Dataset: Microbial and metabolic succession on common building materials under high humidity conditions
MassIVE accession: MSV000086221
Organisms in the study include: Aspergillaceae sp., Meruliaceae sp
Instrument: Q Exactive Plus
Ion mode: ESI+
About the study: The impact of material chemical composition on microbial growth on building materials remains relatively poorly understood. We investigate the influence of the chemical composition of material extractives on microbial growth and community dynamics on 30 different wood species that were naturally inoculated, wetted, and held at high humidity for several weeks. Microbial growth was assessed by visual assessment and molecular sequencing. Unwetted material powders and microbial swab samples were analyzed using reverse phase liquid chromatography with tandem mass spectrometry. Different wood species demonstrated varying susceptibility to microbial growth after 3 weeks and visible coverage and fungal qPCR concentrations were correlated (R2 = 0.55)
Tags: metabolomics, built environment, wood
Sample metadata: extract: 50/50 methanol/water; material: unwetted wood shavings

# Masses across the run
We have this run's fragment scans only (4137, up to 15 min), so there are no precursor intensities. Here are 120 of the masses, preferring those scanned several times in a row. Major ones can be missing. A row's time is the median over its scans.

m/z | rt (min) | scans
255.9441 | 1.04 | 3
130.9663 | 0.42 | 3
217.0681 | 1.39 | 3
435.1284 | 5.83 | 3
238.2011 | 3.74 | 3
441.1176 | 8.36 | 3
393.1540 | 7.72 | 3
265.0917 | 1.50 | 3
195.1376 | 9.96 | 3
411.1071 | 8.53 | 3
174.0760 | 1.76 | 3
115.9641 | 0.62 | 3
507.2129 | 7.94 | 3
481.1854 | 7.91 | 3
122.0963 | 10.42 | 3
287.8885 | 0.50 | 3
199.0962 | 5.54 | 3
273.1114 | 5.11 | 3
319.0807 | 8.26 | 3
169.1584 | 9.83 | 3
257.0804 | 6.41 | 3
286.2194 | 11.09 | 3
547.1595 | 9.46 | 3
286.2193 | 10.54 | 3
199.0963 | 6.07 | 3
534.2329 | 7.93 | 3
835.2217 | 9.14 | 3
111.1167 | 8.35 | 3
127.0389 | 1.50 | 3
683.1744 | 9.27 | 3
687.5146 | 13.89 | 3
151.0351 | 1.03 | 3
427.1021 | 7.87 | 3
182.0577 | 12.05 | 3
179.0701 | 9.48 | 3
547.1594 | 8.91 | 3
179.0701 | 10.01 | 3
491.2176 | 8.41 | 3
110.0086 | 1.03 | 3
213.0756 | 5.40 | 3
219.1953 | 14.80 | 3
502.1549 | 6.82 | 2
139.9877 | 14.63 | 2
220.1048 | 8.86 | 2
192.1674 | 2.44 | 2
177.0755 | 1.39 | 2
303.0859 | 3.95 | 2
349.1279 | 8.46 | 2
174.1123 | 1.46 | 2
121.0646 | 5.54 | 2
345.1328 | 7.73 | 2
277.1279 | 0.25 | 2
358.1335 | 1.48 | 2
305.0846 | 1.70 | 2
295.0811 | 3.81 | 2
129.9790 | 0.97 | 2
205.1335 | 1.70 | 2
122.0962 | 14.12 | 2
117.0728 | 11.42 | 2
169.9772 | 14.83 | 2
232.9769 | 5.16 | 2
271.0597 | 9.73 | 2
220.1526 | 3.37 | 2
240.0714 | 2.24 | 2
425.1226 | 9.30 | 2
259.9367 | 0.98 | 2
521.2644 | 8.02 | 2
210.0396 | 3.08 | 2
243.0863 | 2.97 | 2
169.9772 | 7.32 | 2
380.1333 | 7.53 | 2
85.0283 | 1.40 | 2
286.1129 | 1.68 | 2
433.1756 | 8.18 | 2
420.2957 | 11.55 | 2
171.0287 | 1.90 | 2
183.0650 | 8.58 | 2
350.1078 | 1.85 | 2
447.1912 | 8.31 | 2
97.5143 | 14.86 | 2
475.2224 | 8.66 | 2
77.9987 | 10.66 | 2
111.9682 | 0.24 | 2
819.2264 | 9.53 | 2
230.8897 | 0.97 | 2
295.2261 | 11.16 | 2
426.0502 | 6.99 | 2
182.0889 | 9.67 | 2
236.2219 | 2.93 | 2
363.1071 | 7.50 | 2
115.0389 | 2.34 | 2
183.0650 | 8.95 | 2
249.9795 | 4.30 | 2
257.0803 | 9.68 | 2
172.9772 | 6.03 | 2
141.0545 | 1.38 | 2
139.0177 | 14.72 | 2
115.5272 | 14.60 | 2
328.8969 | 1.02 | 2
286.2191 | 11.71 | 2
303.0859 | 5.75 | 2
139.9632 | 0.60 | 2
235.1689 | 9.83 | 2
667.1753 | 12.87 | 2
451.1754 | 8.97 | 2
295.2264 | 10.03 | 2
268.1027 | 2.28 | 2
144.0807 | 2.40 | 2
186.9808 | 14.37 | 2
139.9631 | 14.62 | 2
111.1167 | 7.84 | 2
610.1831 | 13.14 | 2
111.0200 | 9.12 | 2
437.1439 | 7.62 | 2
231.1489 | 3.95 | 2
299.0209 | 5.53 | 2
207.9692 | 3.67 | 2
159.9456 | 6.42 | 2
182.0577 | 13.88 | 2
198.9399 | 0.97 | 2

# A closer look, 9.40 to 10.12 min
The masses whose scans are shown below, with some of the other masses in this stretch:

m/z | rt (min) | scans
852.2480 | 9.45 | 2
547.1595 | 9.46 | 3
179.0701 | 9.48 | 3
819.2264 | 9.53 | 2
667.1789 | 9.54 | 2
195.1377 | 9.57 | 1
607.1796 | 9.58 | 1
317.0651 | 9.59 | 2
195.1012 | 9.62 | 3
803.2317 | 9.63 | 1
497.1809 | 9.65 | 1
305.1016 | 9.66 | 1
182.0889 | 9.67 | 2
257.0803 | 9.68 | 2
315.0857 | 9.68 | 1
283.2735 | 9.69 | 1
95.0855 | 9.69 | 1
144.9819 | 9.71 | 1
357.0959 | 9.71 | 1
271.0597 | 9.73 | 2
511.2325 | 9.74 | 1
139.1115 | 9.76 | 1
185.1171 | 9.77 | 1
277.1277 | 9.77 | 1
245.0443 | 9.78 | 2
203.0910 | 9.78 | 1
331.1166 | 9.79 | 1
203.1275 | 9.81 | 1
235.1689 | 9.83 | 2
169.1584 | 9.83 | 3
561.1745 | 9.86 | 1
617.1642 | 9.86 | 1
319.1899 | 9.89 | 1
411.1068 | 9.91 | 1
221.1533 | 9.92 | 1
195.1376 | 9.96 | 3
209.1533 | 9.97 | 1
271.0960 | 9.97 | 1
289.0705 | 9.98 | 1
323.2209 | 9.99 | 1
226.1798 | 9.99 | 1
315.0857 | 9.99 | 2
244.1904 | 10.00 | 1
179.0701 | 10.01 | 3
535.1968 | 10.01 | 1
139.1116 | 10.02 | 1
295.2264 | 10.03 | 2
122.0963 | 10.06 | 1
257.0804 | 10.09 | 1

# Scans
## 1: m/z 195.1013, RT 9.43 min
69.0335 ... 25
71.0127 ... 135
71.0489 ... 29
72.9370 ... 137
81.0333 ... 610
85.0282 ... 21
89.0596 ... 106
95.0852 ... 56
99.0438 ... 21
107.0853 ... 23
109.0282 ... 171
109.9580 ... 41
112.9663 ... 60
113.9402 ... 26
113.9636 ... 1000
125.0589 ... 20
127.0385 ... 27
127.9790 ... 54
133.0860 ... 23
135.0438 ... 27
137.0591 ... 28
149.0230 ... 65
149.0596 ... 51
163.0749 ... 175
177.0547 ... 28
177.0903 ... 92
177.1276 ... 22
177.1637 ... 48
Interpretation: Ion C11H15O3+, likely [M+H]+ of C11H14O3; structure open.
Peak assignments:
71.0127: C3H3O2+
81.0333: C5H5O+
95.0852: C7H11+
109.0282: C6H5O2+ (loss of C5H10O)
149.0596: C9H9O2+ (loss of C2H6O)
163.0749: C10H11O2+ (loss of CH4O)
177.0903: C11H13O2+ (loss of H2O)

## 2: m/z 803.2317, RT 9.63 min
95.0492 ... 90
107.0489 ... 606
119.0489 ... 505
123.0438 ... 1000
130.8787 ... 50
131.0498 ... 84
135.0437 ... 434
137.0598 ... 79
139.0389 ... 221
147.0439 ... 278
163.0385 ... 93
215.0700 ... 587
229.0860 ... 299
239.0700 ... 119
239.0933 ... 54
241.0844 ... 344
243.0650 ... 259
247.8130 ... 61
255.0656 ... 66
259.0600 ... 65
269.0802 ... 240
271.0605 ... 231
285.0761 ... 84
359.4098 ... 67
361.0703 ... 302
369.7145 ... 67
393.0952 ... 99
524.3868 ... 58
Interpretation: Low-mass fragments fit 139.0389 C7H7O3+, 137.0598 C8H9O2+, 123.0438 C7H7O2+, 107.0489 C7H7O+, 95.0492 C6H7O+. No confident formula. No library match.

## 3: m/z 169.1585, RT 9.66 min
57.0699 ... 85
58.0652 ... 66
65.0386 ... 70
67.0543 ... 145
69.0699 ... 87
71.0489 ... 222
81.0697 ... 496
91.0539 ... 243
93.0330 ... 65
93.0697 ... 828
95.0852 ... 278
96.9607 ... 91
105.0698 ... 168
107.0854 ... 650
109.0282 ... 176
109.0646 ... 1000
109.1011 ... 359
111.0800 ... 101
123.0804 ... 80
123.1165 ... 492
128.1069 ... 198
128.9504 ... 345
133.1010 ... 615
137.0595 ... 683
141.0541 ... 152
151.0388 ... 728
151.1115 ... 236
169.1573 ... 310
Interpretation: Ion C11H21O+, likely [M+H]+ of C11H20O; structure open. Some main peaks are unassigned, so the spectrum may be mixed.

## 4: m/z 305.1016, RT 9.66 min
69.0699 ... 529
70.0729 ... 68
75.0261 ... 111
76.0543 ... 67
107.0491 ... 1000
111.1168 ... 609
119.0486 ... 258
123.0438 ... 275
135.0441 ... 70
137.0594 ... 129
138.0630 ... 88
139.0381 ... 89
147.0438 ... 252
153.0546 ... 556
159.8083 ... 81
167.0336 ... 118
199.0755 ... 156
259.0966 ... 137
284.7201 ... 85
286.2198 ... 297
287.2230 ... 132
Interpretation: Composition C16H17O6+; not identified further.
Peak assignments:
69.0699: C5H9+
107.0491: C7H7O+
119.0486: C8H7O+
123.0438: C7H7O2+
135.0441: C8H7O2+
137.0594: C8H9O2+
139.0381: C7H7O3+
147.0438: C9H7O2+
153.0546: C8H9O3+
167.0336: C8H7O4+
199.0755: C13H11O2+
259.0966: C15H15O4+ (loss of CH2O2)

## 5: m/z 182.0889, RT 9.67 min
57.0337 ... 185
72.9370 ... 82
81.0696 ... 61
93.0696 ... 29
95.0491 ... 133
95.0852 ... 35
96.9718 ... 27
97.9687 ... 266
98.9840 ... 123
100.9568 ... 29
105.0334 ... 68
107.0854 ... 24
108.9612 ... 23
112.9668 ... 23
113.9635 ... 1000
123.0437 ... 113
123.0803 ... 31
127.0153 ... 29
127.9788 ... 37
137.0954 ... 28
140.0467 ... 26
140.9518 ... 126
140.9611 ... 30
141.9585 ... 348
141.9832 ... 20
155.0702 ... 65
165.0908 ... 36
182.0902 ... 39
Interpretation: Low-mass fragments fit 57.0337 C3H5O+. No confident formula. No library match.

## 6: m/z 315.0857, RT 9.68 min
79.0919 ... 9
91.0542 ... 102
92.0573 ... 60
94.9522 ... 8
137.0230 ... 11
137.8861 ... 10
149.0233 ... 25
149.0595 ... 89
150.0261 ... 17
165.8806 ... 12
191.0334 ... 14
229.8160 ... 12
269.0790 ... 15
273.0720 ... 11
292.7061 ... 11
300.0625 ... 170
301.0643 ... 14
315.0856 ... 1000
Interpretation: Ion C17H15O6+, likely [M+H]+ of C17H14O6; structure open.
Peak assignments:
91.0542: C7H7+
137.0230: C7H5O3+
149.0233: C8H5O3+
149.0595: C9H9O2+
191.0334: C10H7O4+
300.0625: C16H12O6+•
315.0856: C17H15O6+ (precursor)

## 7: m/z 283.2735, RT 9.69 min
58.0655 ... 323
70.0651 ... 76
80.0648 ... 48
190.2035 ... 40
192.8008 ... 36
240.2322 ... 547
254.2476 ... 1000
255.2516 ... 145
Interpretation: Candidate ion formulas, none certain: C17H35N2O+, score 0.54. The first would be C17H34N2O as [M+H]+. If C17H35N2O+: peaks explained: 254.2476 C16H32NO+, 240.2322 C15H30NO+, 70.0651 C4H8N+, 58.0655 C3H8N+. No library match.

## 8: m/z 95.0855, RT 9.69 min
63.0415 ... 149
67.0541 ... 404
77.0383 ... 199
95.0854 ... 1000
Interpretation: Composition C7H11+; not identified further.
Peak assignments:
67.0541: C5H7+ (loss of C2H4)
95.0854: C7H11+ (precursor)

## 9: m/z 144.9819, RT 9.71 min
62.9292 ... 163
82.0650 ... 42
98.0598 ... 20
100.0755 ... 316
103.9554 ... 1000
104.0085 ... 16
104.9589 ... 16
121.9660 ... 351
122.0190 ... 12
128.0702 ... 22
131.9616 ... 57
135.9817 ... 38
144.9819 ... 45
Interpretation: Likely inorganic or metal-containing ion. A better scan would help confirm this.

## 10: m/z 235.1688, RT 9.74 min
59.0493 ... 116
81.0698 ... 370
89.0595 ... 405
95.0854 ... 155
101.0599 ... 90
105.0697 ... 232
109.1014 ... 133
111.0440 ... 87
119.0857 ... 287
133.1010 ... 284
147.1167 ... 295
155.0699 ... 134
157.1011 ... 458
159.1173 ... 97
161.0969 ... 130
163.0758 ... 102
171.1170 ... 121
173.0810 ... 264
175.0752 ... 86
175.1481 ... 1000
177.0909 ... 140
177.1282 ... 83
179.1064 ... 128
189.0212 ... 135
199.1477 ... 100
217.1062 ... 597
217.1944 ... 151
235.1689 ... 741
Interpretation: Ion C15H23O2+, likely [M+H]+ of C15H22O2; structure open.
Peak assignments:
59.0493: C3H7O+
81.0698: C6H9+
95.0854: C7H11+
101.0599: C5H9O2+
105.0697: C8H9+
109.1014: C8H13+
111.0440: C6H7O2+
119.0857: C9H11+
133.1010: C10H13+
147.1167: C11H15+ (loss of C4H8O2)
157.1011: C12H13+
159.1173: C12H15+ (loss of C3H8O2)
161.0969: C11H13O+ (loss of C4H10O)
163.0758: C10H11O2+ (loss of C5H12)
171.1170: C13H15+
175.1481: C13H19+ (loss of C2H4O2)
177.0909: C11H13O2+ (loss of C4H10)
177.1282: C12H17O+ (loss of C3H6O)
179.1064: C11H15O2+ (loss of C4H8)
199.1477: C15H19+ (loss of 2 H2O)
235.1689: C15H23O2+ (precursor)

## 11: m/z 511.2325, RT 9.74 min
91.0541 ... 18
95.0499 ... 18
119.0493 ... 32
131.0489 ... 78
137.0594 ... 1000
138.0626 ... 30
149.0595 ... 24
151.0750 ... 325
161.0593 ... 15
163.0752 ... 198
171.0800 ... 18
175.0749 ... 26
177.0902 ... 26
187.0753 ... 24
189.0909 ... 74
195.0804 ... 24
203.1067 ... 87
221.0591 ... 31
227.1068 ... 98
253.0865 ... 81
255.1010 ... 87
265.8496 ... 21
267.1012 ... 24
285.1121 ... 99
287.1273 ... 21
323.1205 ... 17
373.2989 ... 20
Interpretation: Ion formula probably C29H35O8+.
Peak assignments:
131.0489: C9H7O+
137.0594: C8H9O2+
151.0750: C9H11O2+
163.0752: C10H11O2+
189.0909: C12H13O2+
203.1067: C13H15O2+
227.1068: C15H15O2+
253.0865: C16H13O3+
255.1010: C16H15O3+
285.1121: C17H17O4+

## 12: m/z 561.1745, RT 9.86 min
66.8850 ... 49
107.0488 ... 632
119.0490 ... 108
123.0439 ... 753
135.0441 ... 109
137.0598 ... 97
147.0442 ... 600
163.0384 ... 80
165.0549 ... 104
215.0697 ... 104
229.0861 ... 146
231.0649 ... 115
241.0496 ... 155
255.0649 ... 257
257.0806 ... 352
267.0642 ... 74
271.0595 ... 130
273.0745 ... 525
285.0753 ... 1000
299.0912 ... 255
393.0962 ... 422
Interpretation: Ion formula probably C31H29O10+.
Peak assignments:
107.0488: C7H7O+
119.0490: C8H7O+
123.0439: C7H7O2+
135.0441: C8H7O2+
137.0598: C8H9O2+
147.0442: C9H7O2+
163.0384: C9H7O3+
165.0549: C9H9O3+
215.0697: C13H11O3+
229.0861: C14H13O3+
231.0649: C13H11O4+
241.0496: C14H9O4+
255.0649: C15H11O4+
257.0806: C15H13O4+
267.0642: C16H11O4+
271.0595: C15H11O5+
273.0745: C15H13O5+
285.0753: C16H13O5+
299.0912: C17H15O5+
393.0962: C22H17O7+

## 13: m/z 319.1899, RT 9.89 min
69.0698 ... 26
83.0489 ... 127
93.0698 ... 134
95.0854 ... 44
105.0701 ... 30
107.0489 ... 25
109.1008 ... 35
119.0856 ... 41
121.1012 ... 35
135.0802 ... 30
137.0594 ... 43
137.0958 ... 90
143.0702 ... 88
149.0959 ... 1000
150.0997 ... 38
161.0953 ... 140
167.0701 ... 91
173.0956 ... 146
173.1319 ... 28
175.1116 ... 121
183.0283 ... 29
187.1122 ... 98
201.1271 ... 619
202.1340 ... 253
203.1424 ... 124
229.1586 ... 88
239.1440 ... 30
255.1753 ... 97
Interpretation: Ion formula probably C19H27O4+.
Peak assignments:
83.0489: C5H7O+
93.0698: C7H9+
95.0854: C7H11+
119.0856: C9H11+
137.0594: C8H9O2+
137.0958: C9H13O+
143.0702: C7H11O3+
149.0959: C10H13O+
161.0953: C11H13O+
167.0701: C9H11O3+
173.0956: C12H13O+
175.1116: C12H15O+
187.1122: C13H15O+
201.1271: C14H17O+
202.1340: C14H18O+•
203.1424: C14H19O+
229.1586: C16H21O+ (loss of C3H6O3)

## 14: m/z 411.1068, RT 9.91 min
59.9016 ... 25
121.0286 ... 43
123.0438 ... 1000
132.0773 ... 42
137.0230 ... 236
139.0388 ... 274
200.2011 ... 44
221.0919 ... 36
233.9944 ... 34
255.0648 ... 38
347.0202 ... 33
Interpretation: Ion formula probably C22H19O8+.
Peak assignments:
121.0286: C7H5O2+
123.0438: C7H7O2+
137.0230: C7H5O3+
139.0388: C7H7O3+
Chance of each structure for C22H18O8 [M+H]+:
O=C1c2c(cc(O)c(Cc3ccc(O)cc3)c2O)OC(c2ccc(O)c(O)c2)C1O: 16%
not listed: 84%

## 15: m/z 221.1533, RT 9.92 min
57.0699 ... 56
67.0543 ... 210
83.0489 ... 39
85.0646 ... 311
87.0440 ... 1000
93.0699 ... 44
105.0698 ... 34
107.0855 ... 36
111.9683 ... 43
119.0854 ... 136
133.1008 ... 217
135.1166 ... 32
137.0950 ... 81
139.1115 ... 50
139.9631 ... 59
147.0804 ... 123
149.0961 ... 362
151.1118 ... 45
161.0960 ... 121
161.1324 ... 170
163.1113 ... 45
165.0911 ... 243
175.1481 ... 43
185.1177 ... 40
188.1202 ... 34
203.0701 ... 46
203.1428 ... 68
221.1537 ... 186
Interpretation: Composition C14H21O2+; not identified further.
Peak assignments:
57.0699: C4H9+
67.0543: C5H7+
85.0646: C5H9O+
87.0440: C4H7O2+
93.0699: C7H9+
119.0854: C9H11+
133.1008: C10H13+ (loss of C4H8O2)
137.0950: C9H13O+ (loss of C5H8O)
139.1115: C9H15O+ (loss of C5H6O)
147.0804: C10H11O+ (loss of C4H10O)
149.0961: C10H13O+ (loss of C4H8O)
151.1118: C10H15O+ (loss of C4H6O)
161.0960: C11H13O+ (loss of C3H8O)
161.1324: C12H17+ (loss of C2H4O2)
163.1113: C11H15O+ (loss of C3H6O)
165.0911: C10H13O2+ (loss of C4H8)
175.1481: C13H19+ (loss of CH2O2)
203.1428: C14H19O+ (loss of H2O)
221.1537: C14H21O2+ (precursor)

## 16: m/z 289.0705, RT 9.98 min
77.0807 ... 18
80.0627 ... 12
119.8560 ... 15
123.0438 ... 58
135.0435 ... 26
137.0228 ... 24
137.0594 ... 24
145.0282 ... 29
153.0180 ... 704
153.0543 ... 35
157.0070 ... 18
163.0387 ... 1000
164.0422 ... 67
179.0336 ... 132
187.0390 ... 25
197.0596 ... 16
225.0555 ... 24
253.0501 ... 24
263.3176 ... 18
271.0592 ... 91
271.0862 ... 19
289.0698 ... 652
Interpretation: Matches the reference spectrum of Eriodictyol. Formula C15H12O6, ion [M+H]+, structure O=C1CC(c2ccc(O)c(O)c2)Oc2cc(O)cc(O)c21. Ambiguous: 3-(3,4-Dihydroxyphenyl)-1-(2,4,6-trihydroxyphenyl)prop-2-en-1-one (O=C(C=Cc1ccc(O)c(O)c1)c1c(O)cc(O)cc1O) fits too. Compound class: Phenylpropanoids and polyketides / Flavonoids.
Peak assignments:
123.0438: C7H7O2+
153.0180: C7H5O4+
163.0387: C9H7O3+
179.0336: C9H7O4+
187.0390: C11H7O3+
271.0592: C15H11O5+ (loss of H2O)
289.0698: C15H13O6+ (precursor)

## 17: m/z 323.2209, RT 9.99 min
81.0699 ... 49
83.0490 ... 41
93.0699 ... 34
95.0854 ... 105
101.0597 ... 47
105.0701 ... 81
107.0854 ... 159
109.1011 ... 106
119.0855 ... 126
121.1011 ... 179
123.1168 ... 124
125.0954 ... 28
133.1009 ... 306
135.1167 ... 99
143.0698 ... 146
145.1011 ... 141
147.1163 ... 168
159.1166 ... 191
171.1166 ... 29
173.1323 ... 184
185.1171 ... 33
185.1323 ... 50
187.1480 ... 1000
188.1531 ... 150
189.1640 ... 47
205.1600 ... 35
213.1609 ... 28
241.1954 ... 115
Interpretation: Ion C19H31O4+, likely [M+H]+ of C19H30O4; structure open.
Peak assignments:
81.0699: C6H9+
83.0490: C5H7O+
95.0854: C7H11+
101.0597: C5H9O2+
105.0701: C8H9+
107.0854: C8H11+
109.1011: C8H13+
119.0855: C9H11+
121.1011: C9H13+
123.1168: C9H15+
133.1009: C10H13+
135.1167: C10H15+
143.0698: C7H11O3+
145.1011: C11H13+
147.1163: C11H15+
159.1166: C12H15+
173.1323: C13H17+
187.1480: C14H19+
189.1640: C14H21+
241.1954: C18H25+

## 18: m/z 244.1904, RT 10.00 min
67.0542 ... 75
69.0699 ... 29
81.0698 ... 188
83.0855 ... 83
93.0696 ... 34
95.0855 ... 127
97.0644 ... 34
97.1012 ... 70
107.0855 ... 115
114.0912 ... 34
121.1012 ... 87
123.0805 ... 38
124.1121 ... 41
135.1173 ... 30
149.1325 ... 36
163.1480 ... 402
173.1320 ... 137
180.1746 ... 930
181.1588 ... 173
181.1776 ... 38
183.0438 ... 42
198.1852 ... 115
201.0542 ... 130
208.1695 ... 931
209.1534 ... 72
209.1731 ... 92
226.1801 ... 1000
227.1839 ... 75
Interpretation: Ion C13H26NO3+, likely [M+H]+ of C13H25NO3; structure open. Class: Fatty Acyls.
Peak assignments:
67.0542: C5H7+
81.0698: C6H9+
83.0855: C6H11+
95.0855: C7H11+
97.1012: C7H13+
107.0855: C8H11+
121.1012: C9H13+
124.1121: C8H14N+
163.1480: C12H19+
173.1320: C13H17+
180.1746: C12H22N+ (loss of CH2O2 + H2O)
181.1588: C12H21O+ (loss of CH5NO2)
198.1852: C12H24NO+ (loss of CH2O2)
208.1695: C13H22NO+ (loss of 2 H2O)
209.1534: C13H21O2+ (loss of H2O + NH3)
226.1801: C13H24NO2+ (loss of H2O)
Chance of each structure for C13H25NO3 [M+H]+:
13-amino-13-oxotridecanoic acid, NC(=O)CCCCCCCCCCCC(=O)O (in silico): 21%
not listed: 79%

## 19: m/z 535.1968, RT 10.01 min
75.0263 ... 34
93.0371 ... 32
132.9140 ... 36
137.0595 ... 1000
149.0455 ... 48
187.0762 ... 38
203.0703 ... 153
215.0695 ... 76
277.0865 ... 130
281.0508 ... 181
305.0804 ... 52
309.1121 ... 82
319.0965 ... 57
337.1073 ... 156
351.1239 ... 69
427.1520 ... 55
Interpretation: Ion formula probably C30H31O9+. A better scan would help confirm this.
Peak assignments:
137.0595: C8H9O2+
203.0703: C12H11O3+
215.0695: C13H11O3+
277.0865: C18H13O3+
305.0804: C19H13O4+
309.1121: C19H17O4+
319.0965: C20H15O4+
337.1073: C20H17O5+
351.1239: C21H19O5+
427.1520: C27H23O5+

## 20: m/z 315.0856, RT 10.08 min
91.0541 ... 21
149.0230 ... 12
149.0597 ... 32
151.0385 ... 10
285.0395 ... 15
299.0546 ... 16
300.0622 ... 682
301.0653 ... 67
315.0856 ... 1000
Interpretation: [M+H]+ of C17H14O6: Pectolinarigenin, COc1ccc(-c2cc(=O)c3c(O)c(OC)c(O)cc3o2)cc1, or an isomer much like it. Class: Flavonoids.
Peak assignments:
149.0597: C9H9O2+
300.0622: C16H12O6+•
315.0856: C17H15O6+ (precursor)
Chance of each structure for C17H14O6 [M+H]+:
Pectolinarigenin, COc1ccc(-c2cc(=O)c3c(O)c(OC)c(O)cc3o2)cc1: 47%
ladanein, COc1ccc(-c2cc(=O)c3c(O)c(O)c(OC)cc3o2)cc1: 7%
not listed: 46%

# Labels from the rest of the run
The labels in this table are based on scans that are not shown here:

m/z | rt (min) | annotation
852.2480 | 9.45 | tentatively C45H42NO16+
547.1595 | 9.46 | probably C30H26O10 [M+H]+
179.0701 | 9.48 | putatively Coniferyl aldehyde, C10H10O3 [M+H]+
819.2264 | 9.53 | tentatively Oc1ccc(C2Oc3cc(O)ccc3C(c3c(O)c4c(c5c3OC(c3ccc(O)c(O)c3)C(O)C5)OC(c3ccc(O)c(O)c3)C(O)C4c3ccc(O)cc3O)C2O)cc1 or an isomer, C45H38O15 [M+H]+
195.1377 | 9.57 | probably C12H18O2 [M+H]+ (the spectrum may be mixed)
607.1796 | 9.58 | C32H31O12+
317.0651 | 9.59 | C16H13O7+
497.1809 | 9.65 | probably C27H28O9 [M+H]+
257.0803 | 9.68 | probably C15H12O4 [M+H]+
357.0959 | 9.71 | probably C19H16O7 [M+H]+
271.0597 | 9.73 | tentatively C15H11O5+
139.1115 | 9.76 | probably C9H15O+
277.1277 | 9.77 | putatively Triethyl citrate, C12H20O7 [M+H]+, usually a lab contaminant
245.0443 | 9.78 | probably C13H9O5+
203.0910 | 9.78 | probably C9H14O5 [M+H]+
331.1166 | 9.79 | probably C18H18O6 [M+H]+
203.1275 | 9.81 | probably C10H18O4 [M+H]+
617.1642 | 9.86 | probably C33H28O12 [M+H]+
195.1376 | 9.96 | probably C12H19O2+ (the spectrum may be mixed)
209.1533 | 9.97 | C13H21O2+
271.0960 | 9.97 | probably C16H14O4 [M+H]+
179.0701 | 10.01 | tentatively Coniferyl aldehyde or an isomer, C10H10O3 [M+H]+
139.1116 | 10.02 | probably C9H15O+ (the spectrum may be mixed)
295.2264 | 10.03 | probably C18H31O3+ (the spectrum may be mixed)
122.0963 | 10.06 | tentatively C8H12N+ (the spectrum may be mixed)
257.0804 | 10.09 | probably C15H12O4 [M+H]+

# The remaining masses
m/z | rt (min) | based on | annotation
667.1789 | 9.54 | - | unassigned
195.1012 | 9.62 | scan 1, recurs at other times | probably C11H14O3 [M+H]+ (perhaps background, or a peak's tail)
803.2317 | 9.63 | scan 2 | unassigned
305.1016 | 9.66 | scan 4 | C16H17O6+
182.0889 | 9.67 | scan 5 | unassigned
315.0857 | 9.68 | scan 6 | probably C17H14O6 [M+H]+
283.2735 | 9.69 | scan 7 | unassigned
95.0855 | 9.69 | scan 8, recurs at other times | C7H11+ (perhaps background, or a peak's tail)
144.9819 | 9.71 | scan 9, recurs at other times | probably an inorganic or metal-containing ion (perhaps background, or a peak's tail)
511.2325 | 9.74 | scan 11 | tentatively C29H35O8+
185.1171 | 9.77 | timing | probably [M+H-H2O]+ of the molecule that gives 203.1275 (C10H18O4)
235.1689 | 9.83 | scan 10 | probably C15H22O2 [M+H]+
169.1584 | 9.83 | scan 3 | probably C11H20O [M+H]+ (the spectrum may be mixed)
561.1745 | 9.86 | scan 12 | tentatively C31H29O10+
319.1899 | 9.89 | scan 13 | tentatively C19H27O4+
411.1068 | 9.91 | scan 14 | tentatively C22H19O8+
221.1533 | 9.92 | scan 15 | C14H21O2+
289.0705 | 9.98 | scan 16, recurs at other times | putatively Eriodictyol or an isomer, C15H12O6 [M+H]+ (perhaps background, or a peak's tail)
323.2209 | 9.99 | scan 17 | probably C19H30O4 [M+H]+
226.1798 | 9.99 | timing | probably [M+H-H2O]+ of the molecule that gives 244.1904 (C13H25NO3)
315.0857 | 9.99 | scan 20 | Pectolinarigenin or an isomer, C17H14O6 [M+H]+
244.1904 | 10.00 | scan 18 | probably C13H25NO3 [M+H]+
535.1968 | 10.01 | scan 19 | tentatively C30H31O9+

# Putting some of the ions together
- At 9.81 min, 2 masses probably come from one molecule, C10H18O4: 203.1275 [M+H]+ and 185.1171 [M+H-H2O]+.
- At 10.00 min, 2 masses probably come from one molecule, C13H25NO3: 244.1904 [M+H]+ and 226.1798 [M+H-H2O]+.